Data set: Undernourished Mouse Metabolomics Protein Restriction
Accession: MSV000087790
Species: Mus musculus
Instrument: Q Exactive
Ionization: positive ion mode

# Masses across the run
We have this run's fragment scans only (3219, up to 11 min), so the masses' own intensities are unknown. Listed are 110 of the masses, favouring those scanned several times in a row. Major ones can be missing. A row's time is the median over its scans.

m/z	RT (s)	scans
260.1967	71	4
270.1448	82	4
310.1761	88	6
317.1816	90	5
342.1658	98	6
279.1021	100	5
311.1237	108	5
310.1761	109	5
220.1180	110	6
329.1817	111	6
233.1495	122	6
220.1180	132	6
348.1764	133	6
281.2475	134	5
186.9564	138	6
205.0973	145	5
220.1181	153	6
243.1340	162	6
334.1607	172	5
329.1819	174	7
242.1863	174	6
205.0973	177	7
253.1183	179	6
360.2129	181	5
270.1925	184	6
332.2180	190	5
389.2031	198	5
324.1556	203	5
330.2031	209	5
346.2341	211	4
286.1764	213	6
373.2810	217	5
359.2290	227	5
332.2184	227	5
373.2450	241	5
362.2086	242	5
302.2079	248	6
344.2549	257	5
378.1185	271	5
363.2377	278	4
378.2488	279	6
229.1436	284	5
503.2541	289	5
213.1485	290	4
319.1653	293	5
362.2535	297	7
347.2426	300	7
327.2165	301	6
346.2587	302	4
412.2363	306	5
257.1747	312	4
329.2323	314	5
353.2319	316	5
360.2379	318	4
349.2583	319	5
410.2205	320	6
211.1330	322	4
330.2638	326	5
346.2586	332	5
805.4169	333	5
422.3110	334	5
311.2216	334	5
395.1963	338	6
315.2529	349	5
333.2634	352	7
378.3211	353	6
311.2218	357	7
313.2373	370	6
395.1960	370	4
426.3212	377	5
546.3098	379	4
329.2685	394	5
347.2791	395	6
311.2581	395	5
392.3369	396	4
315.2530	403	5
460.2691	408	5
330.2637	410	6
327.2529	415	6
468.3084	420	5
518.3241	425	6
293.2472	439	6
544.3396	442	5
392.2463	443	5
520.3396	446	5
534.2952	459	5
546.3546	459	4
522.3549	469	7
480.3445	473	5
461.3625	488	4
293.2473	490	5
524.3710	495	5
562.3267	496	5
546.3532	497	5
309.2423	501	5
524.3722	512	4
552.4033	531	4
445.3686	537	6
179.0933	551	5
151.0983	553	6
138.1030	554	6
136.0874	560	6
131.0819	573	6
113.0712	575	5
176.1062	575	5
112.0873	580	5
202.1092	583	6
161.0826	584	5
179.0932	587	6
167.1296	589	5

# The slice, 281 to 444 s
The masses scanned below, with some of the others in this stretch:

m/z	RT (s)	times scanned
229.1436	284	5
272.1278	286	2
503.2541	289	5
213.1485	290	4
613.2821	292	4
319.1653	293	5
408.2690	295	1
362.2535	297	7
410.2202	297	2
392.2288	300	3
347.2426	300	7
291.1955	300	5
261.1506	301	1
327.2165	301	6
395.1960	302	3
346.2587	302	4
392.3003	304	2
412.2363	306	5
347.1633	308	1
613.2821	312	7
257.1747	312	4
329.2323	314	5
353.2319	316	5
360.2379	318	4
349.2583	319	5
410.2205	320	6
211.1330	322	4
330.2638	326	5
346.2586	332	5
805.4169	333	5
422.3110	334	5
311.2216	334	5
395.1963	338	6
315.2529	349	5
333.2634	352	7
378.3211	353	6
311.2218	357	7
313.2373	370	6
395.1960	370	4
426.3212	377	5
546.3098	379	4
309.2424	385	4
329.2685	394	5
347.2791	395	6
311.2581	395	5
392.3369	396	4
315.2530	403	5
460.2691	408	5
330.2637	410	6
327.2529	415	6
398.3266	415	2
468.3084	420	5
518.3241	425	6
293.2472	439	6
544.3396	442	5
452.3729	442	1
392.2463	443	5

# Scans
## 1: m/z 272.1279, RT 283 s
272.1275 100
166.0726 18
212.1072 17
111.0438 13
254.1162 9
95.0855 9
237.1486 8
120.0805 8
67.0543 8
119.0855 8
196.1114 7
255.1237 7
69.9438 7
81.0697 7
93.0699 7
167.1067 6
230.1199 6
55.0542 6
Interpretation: Ion formula probably C16H18NO3+.
Annotated peaks: m/z 55.0542 C4H7+ | m/z 67.0543 C5H7+ | m/z 81.0697 C6H9+ | m/z 93.0699 C7H9+ | m/z 95.0855 C7H11+ | m/z 111.0438 C6H7O2+ | m/z 119.0855 C9H11+ | m/z 120.0805 C8H10N+ | m/z 167.1067 C10H15O2+ | m/z 196.1114 C14H14N+ (loss of C2H4O3) | m/z 212.1072 C14H14NO+ (loss of C2H4O2) | m/z 254.1162 C16H16NO2+ (loss of H2O) | m/z 272.1275 C16H18NO3+ (precursor)

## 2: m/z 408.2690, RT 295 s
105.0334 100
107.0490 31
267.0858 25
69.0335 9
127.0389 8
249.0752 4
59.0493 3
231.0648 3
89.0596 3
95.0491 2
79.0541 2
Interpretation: By mass alone: 127.0389 C6H7O3+, 107.0490 C7H7O+, 69.0335 C4H5O+.

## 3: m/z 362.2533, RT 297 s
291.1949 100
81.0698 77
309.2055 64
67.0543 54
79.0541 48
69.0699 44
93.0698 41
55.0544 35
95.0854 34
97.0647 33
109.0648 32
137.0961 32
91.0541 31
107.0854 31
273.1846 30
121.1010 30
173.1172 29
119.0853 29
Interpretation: C18H36NO6+; most likely C18H32O6 as [M+NH4]+. No structure assigned.
Ranked candidates for C18H32O6 [M+NH4]+: delta14-10-PhytoF, CCC(O)C=CC1OC(C(O)CCCCCCCC(=O)O)CC1O, p=12% | delta14-9-PhytoF, CCC(O)C=CC(O)C1CC(O)C(CCCCCCCC(=O)O)O1, p=6% | FA 18:2+4O, CCC(O)C1CC(O)C(C=CC(O)CCCCCCCC(=O)O)O1, p=6% | delta10-13-PhytoF, CCC1OC(C(O)C=CC(O)CCCCCCCC(=O)O)CC1O, p=5% | not listed, p=71%
Annotated peaks: m/z 55.0544 C4H7+ | m/z 67.0543 C5H7+ | m/z 69.0699 C5H9+ | m/z 79.0541 C6H7+ | m/z 81.0698 C6H9+ | m/z 91.0541 C7H7+ | m/z 93.0698 C7H9+ | m/z 95.0854 C7H11+ | m/z 97.0647 C6H9O+ | m/z 107.0854 C8H11+ | m/z 109.0648 C7H9O+ | m/z 119.0853 C9H11+ | m/z 121.1010 C9H13+ | m/z 137.0961 C9H13O+ | m/z 173.1172 C9H17O3+ | m/z 273.1846 C18H25O2+ | m/z 291.1949 C18H27O3+ | m/z 309.2055 C18H29O4+ (loss of 2 H2O + NH3)

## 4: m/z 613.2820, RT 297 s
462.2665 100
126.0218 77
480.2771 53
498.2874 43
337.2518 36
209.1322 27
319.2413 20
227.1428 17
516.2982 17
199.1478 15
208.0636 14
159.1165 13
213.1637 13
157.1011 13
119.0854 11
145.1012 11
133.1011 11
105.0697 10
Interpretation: The ion is C26H49N2O10S2+. Likely class: Steroids and steroid derivatives.
Annotated peaks: m/z 105.0697 C8H9+ | m/z 119.0854 C9H11+ | m/z 126.0218 C2H8NO3S+ | m/z 133.1011 C10H13+ | m/z 145.1012 C11H13+ | m/z 157.1011 C12H13+ | m/z 159.1165 C12H15+ | m/z 199.1478 C15H19+ | m/z 208.0636 C7H14NO4S+ | m/z 213.1637 C16H21+ | m/z 227.1428 C16H19O+ | m/z 516.2982 C26H46NO7S+ (loss of H3NO3S)

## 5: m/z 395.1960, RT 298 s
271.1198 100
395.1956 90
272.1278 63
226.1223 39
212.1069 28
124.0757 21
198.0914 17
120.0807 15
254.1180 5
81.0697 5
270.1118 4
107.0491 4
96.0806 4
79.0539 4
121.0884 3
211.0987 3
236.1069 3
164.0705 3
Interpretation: Ranked ion formulas (unconfirmed): C23H27N2O4+ 0.80. If right, neutral C23H26N2O4, [M+H]+. Assuming C23H27N2O4+: assigned product ions: 272.1278 C16H18NO3+, 270.1118 C16H16NO3+, 254.1180 C16H16NO2+, 226.1223 C15H16NO+, 212.1069 C14H14NO+, 198.0914 C13H12NO+, 124.0757 C7H10NO+, 120.0807 C8H10N+, 81.0697 C6H9+.

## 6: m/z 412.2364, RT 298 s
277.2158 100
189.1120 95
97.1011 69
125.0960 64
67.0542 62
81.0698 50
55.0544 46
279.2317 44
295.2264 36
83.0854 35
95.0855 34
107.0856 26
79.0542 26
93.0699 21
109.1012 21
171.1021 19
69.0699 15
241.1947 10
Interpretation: Ion formula probably C18H38NO7S+. A better scan would help confirm this.
Annotated peaks: m/z 55.0544 C4H7+ | m/z 67.0542 C5H7+ | m/z 69.0699 C5H9+ | m/z 79.0542 C6H7+ | m/z 81.0698 C6H9+ | m/z 83.0854 C6H11+ | m/z 93.0699 C7H9+ | m/z 95.0855 C7H11+ | m/z 97.1011 C7H13+ | m/z 107.0856 C8H11+ | m/z 109.1012 C8H13+ | m/z 125.0960 C8H13O+ | m/z 171.1021 C9H15O3+ | m/z 189.1120 C9H17O4+

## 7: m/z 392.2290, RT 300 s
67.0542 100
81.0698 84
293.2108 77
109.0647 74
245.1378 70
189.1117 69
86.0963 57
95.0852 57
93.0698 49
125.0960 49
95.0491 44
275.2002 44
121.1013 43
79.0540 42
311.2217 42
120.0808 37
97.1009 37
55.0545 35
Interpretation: Ion formula probably C18H34NO8+.
Annotated peaks: m/z 55.0545 C4H7+ | m/z 67.0542 C5H7+ | m/z 79.0540 C6H7+ | m/z 81.0698 C6H9+ | m/z 93.0698 C7H9+ | m/z 95.0491 C6H7O+ | m/z 95.0852 C7H11+ | m/z 97.1009 C7H13+ | m/z 109.0647 C7H9O+ | m/z 121.1013 C9H13+ | m/z 125.0960 C8H13O+ | m/z 189.1117 C9H17O4+ | m/z 245.1378 C12H21O5+

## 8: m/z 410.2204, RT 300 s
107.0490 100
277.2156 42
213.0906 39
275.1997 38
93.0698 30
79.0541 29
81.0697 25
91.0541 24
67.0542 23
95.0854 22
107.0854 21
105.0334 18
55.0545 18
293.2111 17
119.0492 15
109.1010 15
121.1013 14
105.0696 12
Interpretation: Ion formula probably C18H36NO7S+. A better scan would help confirm this.
Annotated peaks: m/z 55.0545 C4H7+ | m/z 67.0542 C5H7+ | m/z 79.0541 C6H7+ | m/z 81.0697 C6H9+ | m/z 91.0541 C7H7+ | m/z 93.0698 C7H9+ | m/z 95.0854 C7H11+ | m/z 105.0334 C7H5O+ | m/z 105.0696 C8H9+ | m/z 107.0490 C7H7O+ | m/z 107.0854 C8H11+ | m/z 109.1010 C8H13+ | m/z 119.0492 C8H7O+ | m/z 121.1013 C9H13+ | m/z 213.0906 C14H13O2+

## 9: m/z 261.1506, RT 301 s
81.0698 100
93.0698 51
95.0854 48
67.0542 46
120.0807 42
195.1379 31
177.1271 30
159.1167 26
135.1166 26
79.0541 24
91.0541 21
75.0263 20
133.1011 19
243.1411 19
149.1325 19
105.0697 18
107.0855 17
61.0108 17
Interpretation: By mass alone: 95.0854 C7H11+, 81.0698 C6H9+, 67.0542 C5H7+.

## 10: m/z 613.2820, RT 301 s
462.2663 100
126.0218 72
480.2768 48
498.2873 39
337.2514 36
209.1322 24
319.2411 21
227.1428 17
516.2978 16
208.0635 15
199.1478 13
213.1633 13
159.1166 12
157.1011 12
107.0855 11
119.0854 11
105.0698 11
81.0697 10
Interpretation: The ion is C26H49N2O10S2+. Likely class: Steroids and steroid derivatives.
Annotated peaks: m/z 81.0697 C6H9+ | m/z 105.0698 C8H9+ | m/z 107.0855 C8H11+ | m/z 119.0854 C9H11+ | m/z 126.0218 C2H8NO3S+ | m/z 157.1011 C12H13+ | m/z 159.1166 C12H15+ | m/z 199.1478 C15H19+ | m/z 208.0635 C7H14NO4S+ | m/z 213.1633 C16H21+ | m/z 227.1428 C16H19O+ | m/z 516.2978 C26H46NO7S+ (loss of H3NO3S)

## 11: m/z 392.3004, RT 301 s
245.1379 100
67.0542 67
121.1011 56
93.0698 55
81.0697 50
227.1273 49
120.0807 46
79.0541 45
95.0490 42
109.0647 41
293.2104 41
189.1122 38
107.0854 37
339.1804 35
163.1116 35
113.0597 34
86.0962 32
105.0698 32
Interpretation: Ion formula probably C20H42NO6+.
Annotated peaks: m/z 67.0542 C5H7+ | m/z 79.0541 C6H7+ | m/z 81.0697 C6H9+ | m/z 93.0698 C7H9+ | m/z 95.0490 C6H7O+ | m/z 105.0698 C8H9+ | m/z 107.0854 C8H11+ | m/z 109.0647 C7H9O+ | m/z 113.0597 C6H9O2+ | m/z 121.1011 C9H13+ | m/z 163.1116 C11H15O+ | m/z 189.1122 C9H17O4+ | m/z 293.2104 C18H29O3+

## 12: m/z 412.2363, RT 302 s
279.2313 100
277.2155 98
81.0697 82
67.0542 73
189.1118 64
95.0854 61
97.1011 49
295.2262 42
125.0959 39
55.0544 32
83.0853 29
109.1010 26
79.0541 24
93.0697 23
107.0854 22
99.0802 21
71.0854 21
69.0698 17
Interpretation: C18H38NO7S+; most likely C18H34O7S as [M+NH4]+. No structure assigned.
Annotated peaks: m/z 55.0544 C4H7+ | m/z 67.0542 C5H7+ | m/z 69.0698 C5H9+ | m/z 71.0854 C5H11+ | m/z 79.0541 C6H7+ | m/z 81.0697 C6H9+ | m/z 83.0853 C6H11+ | m/z 93.0697 C7H9+ | m/z 95.0854 C7H11+ | m/z 97.1011 C7H13+ | m/z 99.0802 C6H11O+ | m/z 107.0854 C8H11+ | m/z 109.1010 C8H13+ | m/z 125.0959 C8H13O+ | m/z 189.1118 C9H17O4+

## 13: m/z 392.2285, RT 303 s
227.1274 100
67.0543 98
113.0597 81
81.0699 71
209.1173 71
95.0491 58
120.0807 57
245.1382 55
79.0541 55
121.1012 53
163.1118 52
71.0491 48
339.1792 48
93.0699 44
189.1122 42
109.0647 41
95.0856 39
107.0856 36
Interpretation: Ion formula probably C18H34NO8+.
Annotated peaks: m/z 67.0543 C5H7+ | m/z 71.0491 C4H7O+ | m/z 79.0541 C6H7+ | m/z 81.0699 C6H9+ | m/z 93.0699 C7H9+ | m/z 95.0491 C6H7O+ | m/z 95.0856 C7H11+ | m/z 107.0856 C8H11+ | m/z 109.0647 C7H9O+ | m/z 113.0597 C6H9O2+ | m/z 121.1012 C9H13+ | m/z 163.1118 C11H15O+ | m/z 189.1122 C9H17O4+ | m/z 209.1173 C12H17O3+ | m/z 227.1274 C12H19O4+ | m/z 245.1382 C12H21O5+ | m/z 339.1792 C18H27O6+ (loss of 2 H2O + NH3)

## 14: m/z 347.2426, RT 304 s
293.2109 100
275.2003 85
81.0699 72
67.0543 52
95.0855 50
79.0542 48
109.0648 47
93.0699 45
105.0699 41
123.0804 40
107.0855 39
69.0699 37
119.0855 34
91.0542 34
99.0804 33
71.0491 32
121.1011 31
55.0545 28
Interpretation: A weak lead: FA 18:1;O4, C18H34O6, [M+H]+.
Annotated peaks: m/z 55.0545 C4H7+ | m/z 67.0543 C5H7+ | m/z 69.0699 C5H9+ | m/z 71.0491 C4H7O+ | m/z 79.0542 C6H7+ | m/z 81.0699 C6H9+ | m/z 91.0542 C7H7+ | m/z 93.0699 C7H9+ | m/z 95.0855 C7H11+ | m/z 99.0804 C6H11O+ | m/z 105.0699 C8H9+ | m/z 107.0855 C8H11+ | m/z 109.0648 C7H9O+ | m/z 119.0855 C9H11+ | m/z 121.1011 C9H13+ | m/z 123.0804 C8H11O+ | m/z 275.2003 C18H27O2+ | m/z 293.2109 C18H29O3+ (loss of 3 H2O)

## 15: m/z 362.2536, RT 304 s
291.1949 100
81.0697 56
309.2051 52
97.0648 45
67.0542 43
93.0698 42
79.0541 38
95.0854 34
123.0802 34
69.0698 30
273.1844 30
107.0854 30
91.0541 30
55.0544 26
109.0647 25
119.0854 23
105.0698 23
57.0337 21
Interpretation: C18H36NO6+; most likely C18H32O6 as [M+NH4]+. No structure assigned.
Ranked candidates for C18H32O6 [M+NH4]+: delta14-10-PhytoF, CCC(O)C=CC1OC(C(O)CCCCCCCC(=O)O)CC1O, p=13% | delta14-9-PhytoF, CCC(O)C=CC(O)C1CC(O)C(CCCCCCCC(=O)O)O1, p=9% | delta10-13-PhytoF, CCC1OC(C(O)C=CC(O)CCCCCCCC(=O)O)CC1O, p=4% | FA 18:2+4O, CCC(O)C1CC(O)C(C=CC(O)CCCCCCCC(=O)O)O1, p=4% | not listed, p=70%
Annotated peaks: m/z 55.0544 C4H7+ | m/z 57.0337 C3H5O+ | m/z 67.0542 C5H7+ | m/z 69.0698 C5H9+ | m/z 79.0541 C6H7+ | m/z 81.0697 C6H9+ | m/z 91.0541 C7H7+ | m/z 93.0698 C7H9+ | m/z 95.0854 C7H11+ | m/z 97.0648 C6H9O+ | m/z 105.0698 C8H9+ | m/z 107.0854 C8H11+ | m/z 109.0647 C7H9O+ | m/z 119.0854 C9H11+ | m/z 123.0802 C8H11O+ | m/z 273.1844 C18H25O2+ | m/z 291.1949 C18H27O3+ | m/z 309.2051 C18H29O4+ (loss of 2 H2O + NH3)

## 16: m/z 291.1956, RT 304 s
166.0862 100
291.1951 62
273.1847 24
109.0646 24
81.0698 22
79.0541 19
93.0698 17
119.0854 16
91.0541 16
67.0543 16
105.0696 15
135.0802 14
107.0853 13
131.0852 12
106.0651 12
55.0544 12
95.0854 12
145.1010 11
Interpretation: The ion is C18H27O3+. May be an in-source fragment.
Annotated peaks: m/z 55.0544 C4H7+ | m/z 67.0543 C5H7+ | m/z 79.0541 C6H7+ | m/z 81.0698 C6H9+ | m/z 91.0541 C7H7+ | m/z 93.0698 C7H9+ | m/z 95.0854 C7H11+ | m/z 105.0696 C8H9+ | m/z 107.0853 C8H11+ | m/z 109.0646 C7H9O+ | m/z 119.0854 C9H11+ | m/z 131.0852 C10H11+ | m/z 135.0802 C9H11O+ | m/z 145.1010 C11H13+ | m/z 273.1847 C18H25O2+ (loss of H2O) | m/z 291.1951 C18H27O3+ (precursor)

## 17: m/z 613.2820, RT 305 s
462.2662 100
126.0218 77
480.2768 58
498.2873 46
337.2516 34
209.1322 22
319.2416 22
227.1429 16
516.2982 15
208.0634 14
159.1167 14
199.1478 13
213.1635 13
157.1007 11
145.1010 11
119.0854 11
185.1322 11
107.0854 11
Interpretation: [M+NH4]+ of C26H45NO10S2; a weak lead is 3-Sulfocholyltaurine, CC(CCC(=O)NCCS(=O)(=O)O)C1CCC2C3C(O)CC4CC(OS(=O)(=O)O)CCC4(C)C3CC(O)C12C or something close to it. Likely class: Steroids and steroid derivatives.
Ranked candidates for C26H45NO10S2 [M+NH4]+: 3-Sulfocholyltaurine, CC(CCC(=O)NCCS(=O)(=O)O)C1CCC2C3C(O)CC4CC(OS(=O)(=O)O)CCC4(C)C3CC(O)C12C, p=26% | CC(CCC(=O)NCCS(=O)(=O)O)C1CCC2C3C(OS(=O)(=O)O)CC4CC(O)CCC4(C)C3CC(O)C12C, p=16% | not listed, p=58%
Annotated peaks: m/z 107.0854 C8H11+ | m/z 119.0854 C9H11+ | m/z 126.0218 C2H8NO3S+ | m/z 145.1010 C11H13+ | m/z 157.1007 C12H13+ | m/z 159.1167 C12H15+ | m/z 185.1322 C14H17+ | m/z 199.1478 C15H19+ | m/z 208.0634 C7H14NO4S+ | m/z 213.1635 C16H21+ | m/z 227.1429 C16H19O+ | m/z 516.2982 C26H46NO7S+ (loss of H3NO3S)

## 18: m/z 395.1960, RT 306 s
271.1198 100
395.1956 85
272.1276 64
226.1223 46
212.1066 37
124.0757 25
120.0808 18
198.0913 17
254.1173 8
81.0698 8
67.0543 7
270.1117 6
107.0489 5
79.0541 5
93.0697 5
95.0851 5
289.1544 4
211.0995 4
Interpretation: C23H27N2O4+; most likely C23H26N2O4 as [M+H]+. No structure assigned. A better scan would help confirm this.
Annotated peaks: m/z 67.0543 C5H7+ | m/z 79.0541 C6H7+ | m/z 81.0698 C6H9+ | m/z 93.0697 C7H9+ | m/z 95.0851 C7H11+ | m/z 107.0489 C7H7O+ | m/z 120.0808 C8H10N+ | m/z 124.0757 C7H10NO+ | m/z 198.0913 C13H12NO+ | m/z 212.1066 C14H14NO+ | m/z 226.1223 C15H16NO+ | m/z 254.1173 C16H16NO2+ | m/z 270.1117 C16H16NO3+ | m/z 271.1198 C16H17NO3+• | m/z 272.1276 C16H18NO3+ | m/z 289.1544 C16H21N2O3+ | m/z 395.1956 C23H27N2O4+ (precursor)

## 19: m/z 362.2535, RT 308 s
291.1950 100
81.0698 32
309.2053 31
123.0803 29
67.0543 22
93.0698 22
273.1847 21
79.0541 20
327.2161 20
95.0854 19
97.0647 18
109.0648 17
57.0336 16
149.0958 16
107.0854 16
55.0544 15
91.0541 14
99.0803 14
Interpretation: C18H36NO6+; most likely C18H32O6 as [M+NH4]+. No structure assigned.
Ranked candidates for C18H32O6 [M+NH4]+: delta14-10-PhytoF, CCC(O)C=CC1OC(C(O)CCCCCCCC(=O)O)CC1O, p=12% | delta14-9-PhytoF, CCC(O)C=CC(O)C1CC(O)C(CCCCCCCC(=O)O)O1, p=6% | FA 18:2+4O, CCC(O)C1CC(O)C(C=CC(O)CCCCCCCC(=O)O)O1, p=6% | delta10-13-PhytoF, CCC1OC(C(O)C=CC(O)CCCCCCCC(=O)O)CC1O, p=5% | not listed, p=71%
Annotated peaks: m/z 55.0544 C4H7+ | m/z 57.0336 C3H5O+ | m/z 67.0543 C5H7+ | m/z 79.0541 C6H7+ | m/z 81.0698 C6H9+ | m/z 91.0541 C7H7+ | m/z 93.0698 C7H9+ | m/z 95.0854 C7H11+ | m/z 97.0647 C6H9O+ | m/z 99.0803 C6H11O+ | m/z 107.0854 C8H11+ | m/z 109.0648 C7H9O+ | m/z 123.0803 C8H11O+ | m/z 149.0958 C10H13O+ | m/z 273.1847 C18H25O2+ | m/z 291.1950 C18H27O3+ | m/z 309.2053 C18H29O4+ (loss of 2 H2O + NH3) | m/z 327.2161 C18H31O5+ (loss of H2O + NH3)

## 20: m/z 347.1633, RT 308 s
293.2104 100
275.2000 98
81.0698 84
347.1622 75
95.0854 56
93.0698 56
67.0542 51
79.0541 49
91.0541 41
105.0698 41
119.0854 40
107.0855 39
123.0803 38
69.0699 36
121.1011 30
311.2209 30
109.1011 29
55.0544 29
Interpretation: By mass alone: 123.0803 C8H11O+, 121.1011 C9H13+, 119.0854 C9H11+, 109.1011 C8H13+, 107.0855 C8H11+, 105.0698 C8H9+, 95.0854 C7H11+, 93.0698 C7H9+, 91.0541 C7H7+, 81.0698 C6H9+, 79.0541 C6H7+, 69.0699 C5H9+, 67.0542 C5H7+, 55.0544 C4H7+. Often a marker: 91.0541 (benzyl or tropylium); isomers are possible.

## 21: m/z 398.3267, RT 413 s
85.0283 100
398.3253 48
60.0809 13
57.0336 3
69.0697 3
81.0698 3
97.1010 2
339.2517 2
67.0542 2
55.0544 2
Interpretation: Level 3: CAR 16:1 | C23H43NO4 | [M+H]+.
Annotated peaks: m/z 60.0809 C3H10N+ | m/z 85.0283 C4H5O2+ | m/z 398.3253 C23H44NO4+ (precursor)

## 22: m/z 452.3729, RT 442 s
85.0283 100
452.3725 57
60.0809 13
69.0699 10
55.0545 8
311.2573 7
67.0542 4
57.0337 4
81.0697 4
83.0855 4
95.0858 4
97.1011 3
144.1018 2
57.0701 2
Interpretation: The ion is C27H50NO4+. Likely class: Fatty Acyls.
Annotated peaks: m/z 55.0545 C4H7+ | m/z 57.0337 C3H5O+ | m/z 60.0809 C3H10N+ | m/z 67.0542 C5H7+ | m/z 69.0699 C5H9+ | m/z 81.0697 C6H9+ | m/z 83.0855 C6H11+ | m/z 85.0283 C4H5O2+ | m/z 311.2573 C19H35O3+ | m/z 452.3725 C27H50NO4+ (precursor)

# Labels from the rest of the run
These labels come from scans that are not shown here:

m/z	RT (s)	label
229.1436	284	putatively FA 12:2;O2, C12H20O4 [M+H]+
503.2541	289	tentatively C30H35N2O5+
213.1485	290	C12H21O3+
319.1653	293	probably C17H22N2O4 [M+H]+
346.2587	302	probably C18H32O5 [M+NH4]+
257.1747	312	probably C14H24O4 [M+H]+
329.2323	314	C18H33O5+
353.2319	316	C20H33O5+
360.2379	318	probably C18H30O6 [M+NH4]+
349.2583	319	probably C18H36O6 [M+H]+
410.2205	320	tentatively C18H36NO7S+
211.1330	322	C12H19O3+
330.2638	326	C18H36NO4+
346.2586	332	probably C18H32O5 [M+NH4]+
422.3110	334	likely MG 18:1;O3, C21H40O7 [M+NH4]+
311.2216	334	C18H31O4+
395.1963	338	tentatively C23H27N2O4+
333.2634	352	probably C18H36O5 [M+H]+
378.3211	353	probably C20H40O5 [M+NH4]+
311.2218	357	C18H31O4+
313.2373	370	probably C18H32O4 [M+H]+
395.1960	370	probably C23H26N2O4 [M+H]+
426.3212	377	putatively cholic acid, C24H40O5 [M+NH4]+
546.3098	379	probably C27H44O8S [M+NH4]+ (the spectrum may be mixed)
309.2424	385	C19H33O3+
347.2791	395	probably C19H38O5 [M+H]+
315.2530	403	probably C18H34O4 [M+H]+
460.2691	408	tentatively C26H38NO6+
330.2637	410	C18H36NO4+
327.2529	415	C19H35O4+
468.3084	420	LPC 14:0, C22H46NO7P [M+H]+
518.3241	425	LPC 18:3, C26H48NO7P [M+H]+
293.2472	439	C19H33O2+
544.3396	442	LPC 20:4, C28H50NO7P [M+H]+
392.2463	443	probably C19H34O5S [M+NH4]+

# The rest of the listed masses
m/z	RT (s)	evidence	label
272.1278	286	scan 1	tentatively C16H18NO3+
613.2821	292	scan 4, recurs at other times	C26H49N2O10S2+ (perhaps background, or a peak's tail)
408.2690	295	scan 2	no label
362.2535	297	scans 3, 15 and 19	probably C18H32O6 [M+NH4]+
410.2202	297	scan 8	tentatively C18H36NO7S+
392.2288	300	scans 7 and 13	tentatively C18H34NO8+
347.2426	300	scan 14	tentatively FA 18:1;O4, C18H34O6 [M+H]+
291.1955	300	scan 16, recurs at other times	C18H27O3+ (perhaps background, or a peak's tail)
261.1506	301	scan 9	no label
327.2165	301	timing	probably [M+H-H2O]+ of the molecule that gives 362.2535 (C18H32O6)
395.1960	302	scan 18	probably C23H26N2O4 [M+H]+
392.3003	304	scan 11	tentatively C20H42NO6+
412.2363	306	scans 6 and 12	probably C18H34O7S [M+NH4]+
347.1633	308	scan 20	no label
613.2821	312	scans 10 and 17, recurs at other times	tentatively 3-Sulfocholyltaurine or an isomer, C26H45NO10S2 [M+NH4]+ (perhaps background, or a peak's tail)
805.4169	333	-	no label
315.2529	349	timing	probably [M+H-H2O]+ of the molecule that gives 333.2634 (C18H36O5)
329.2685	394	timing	probably [M+H-H2O]+ of the molecule that gives 347.2791 (C19H38O5)
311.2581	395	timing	probably [M+H-2H2O]+ of the molecule that gives 347.2791 (C19H38O5)
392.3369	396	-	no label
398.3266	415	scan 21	CAR 16:1, C23H43NO4 [M+H]+
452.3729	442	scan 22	C27H50NO4+

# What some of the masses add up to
- At 297 s, 2 masses probably come from one molecule, C18H32O6: 362.2535 [M+NH4]+ and 327.2165 [M+H-H2O]+.
- At 352 s, 2 masses probably come from one molecule, C18H36O5: 333.2634 [M+H]+ and 315.2529 [M+H-H2O]+.
- At 395 s, 3 masses probably come from one molecule, C19H38O5: 347.2791 [M+H]+, 329.2685 [M+H-H2O]+ and 311.2581 [M+H-2H2O]+.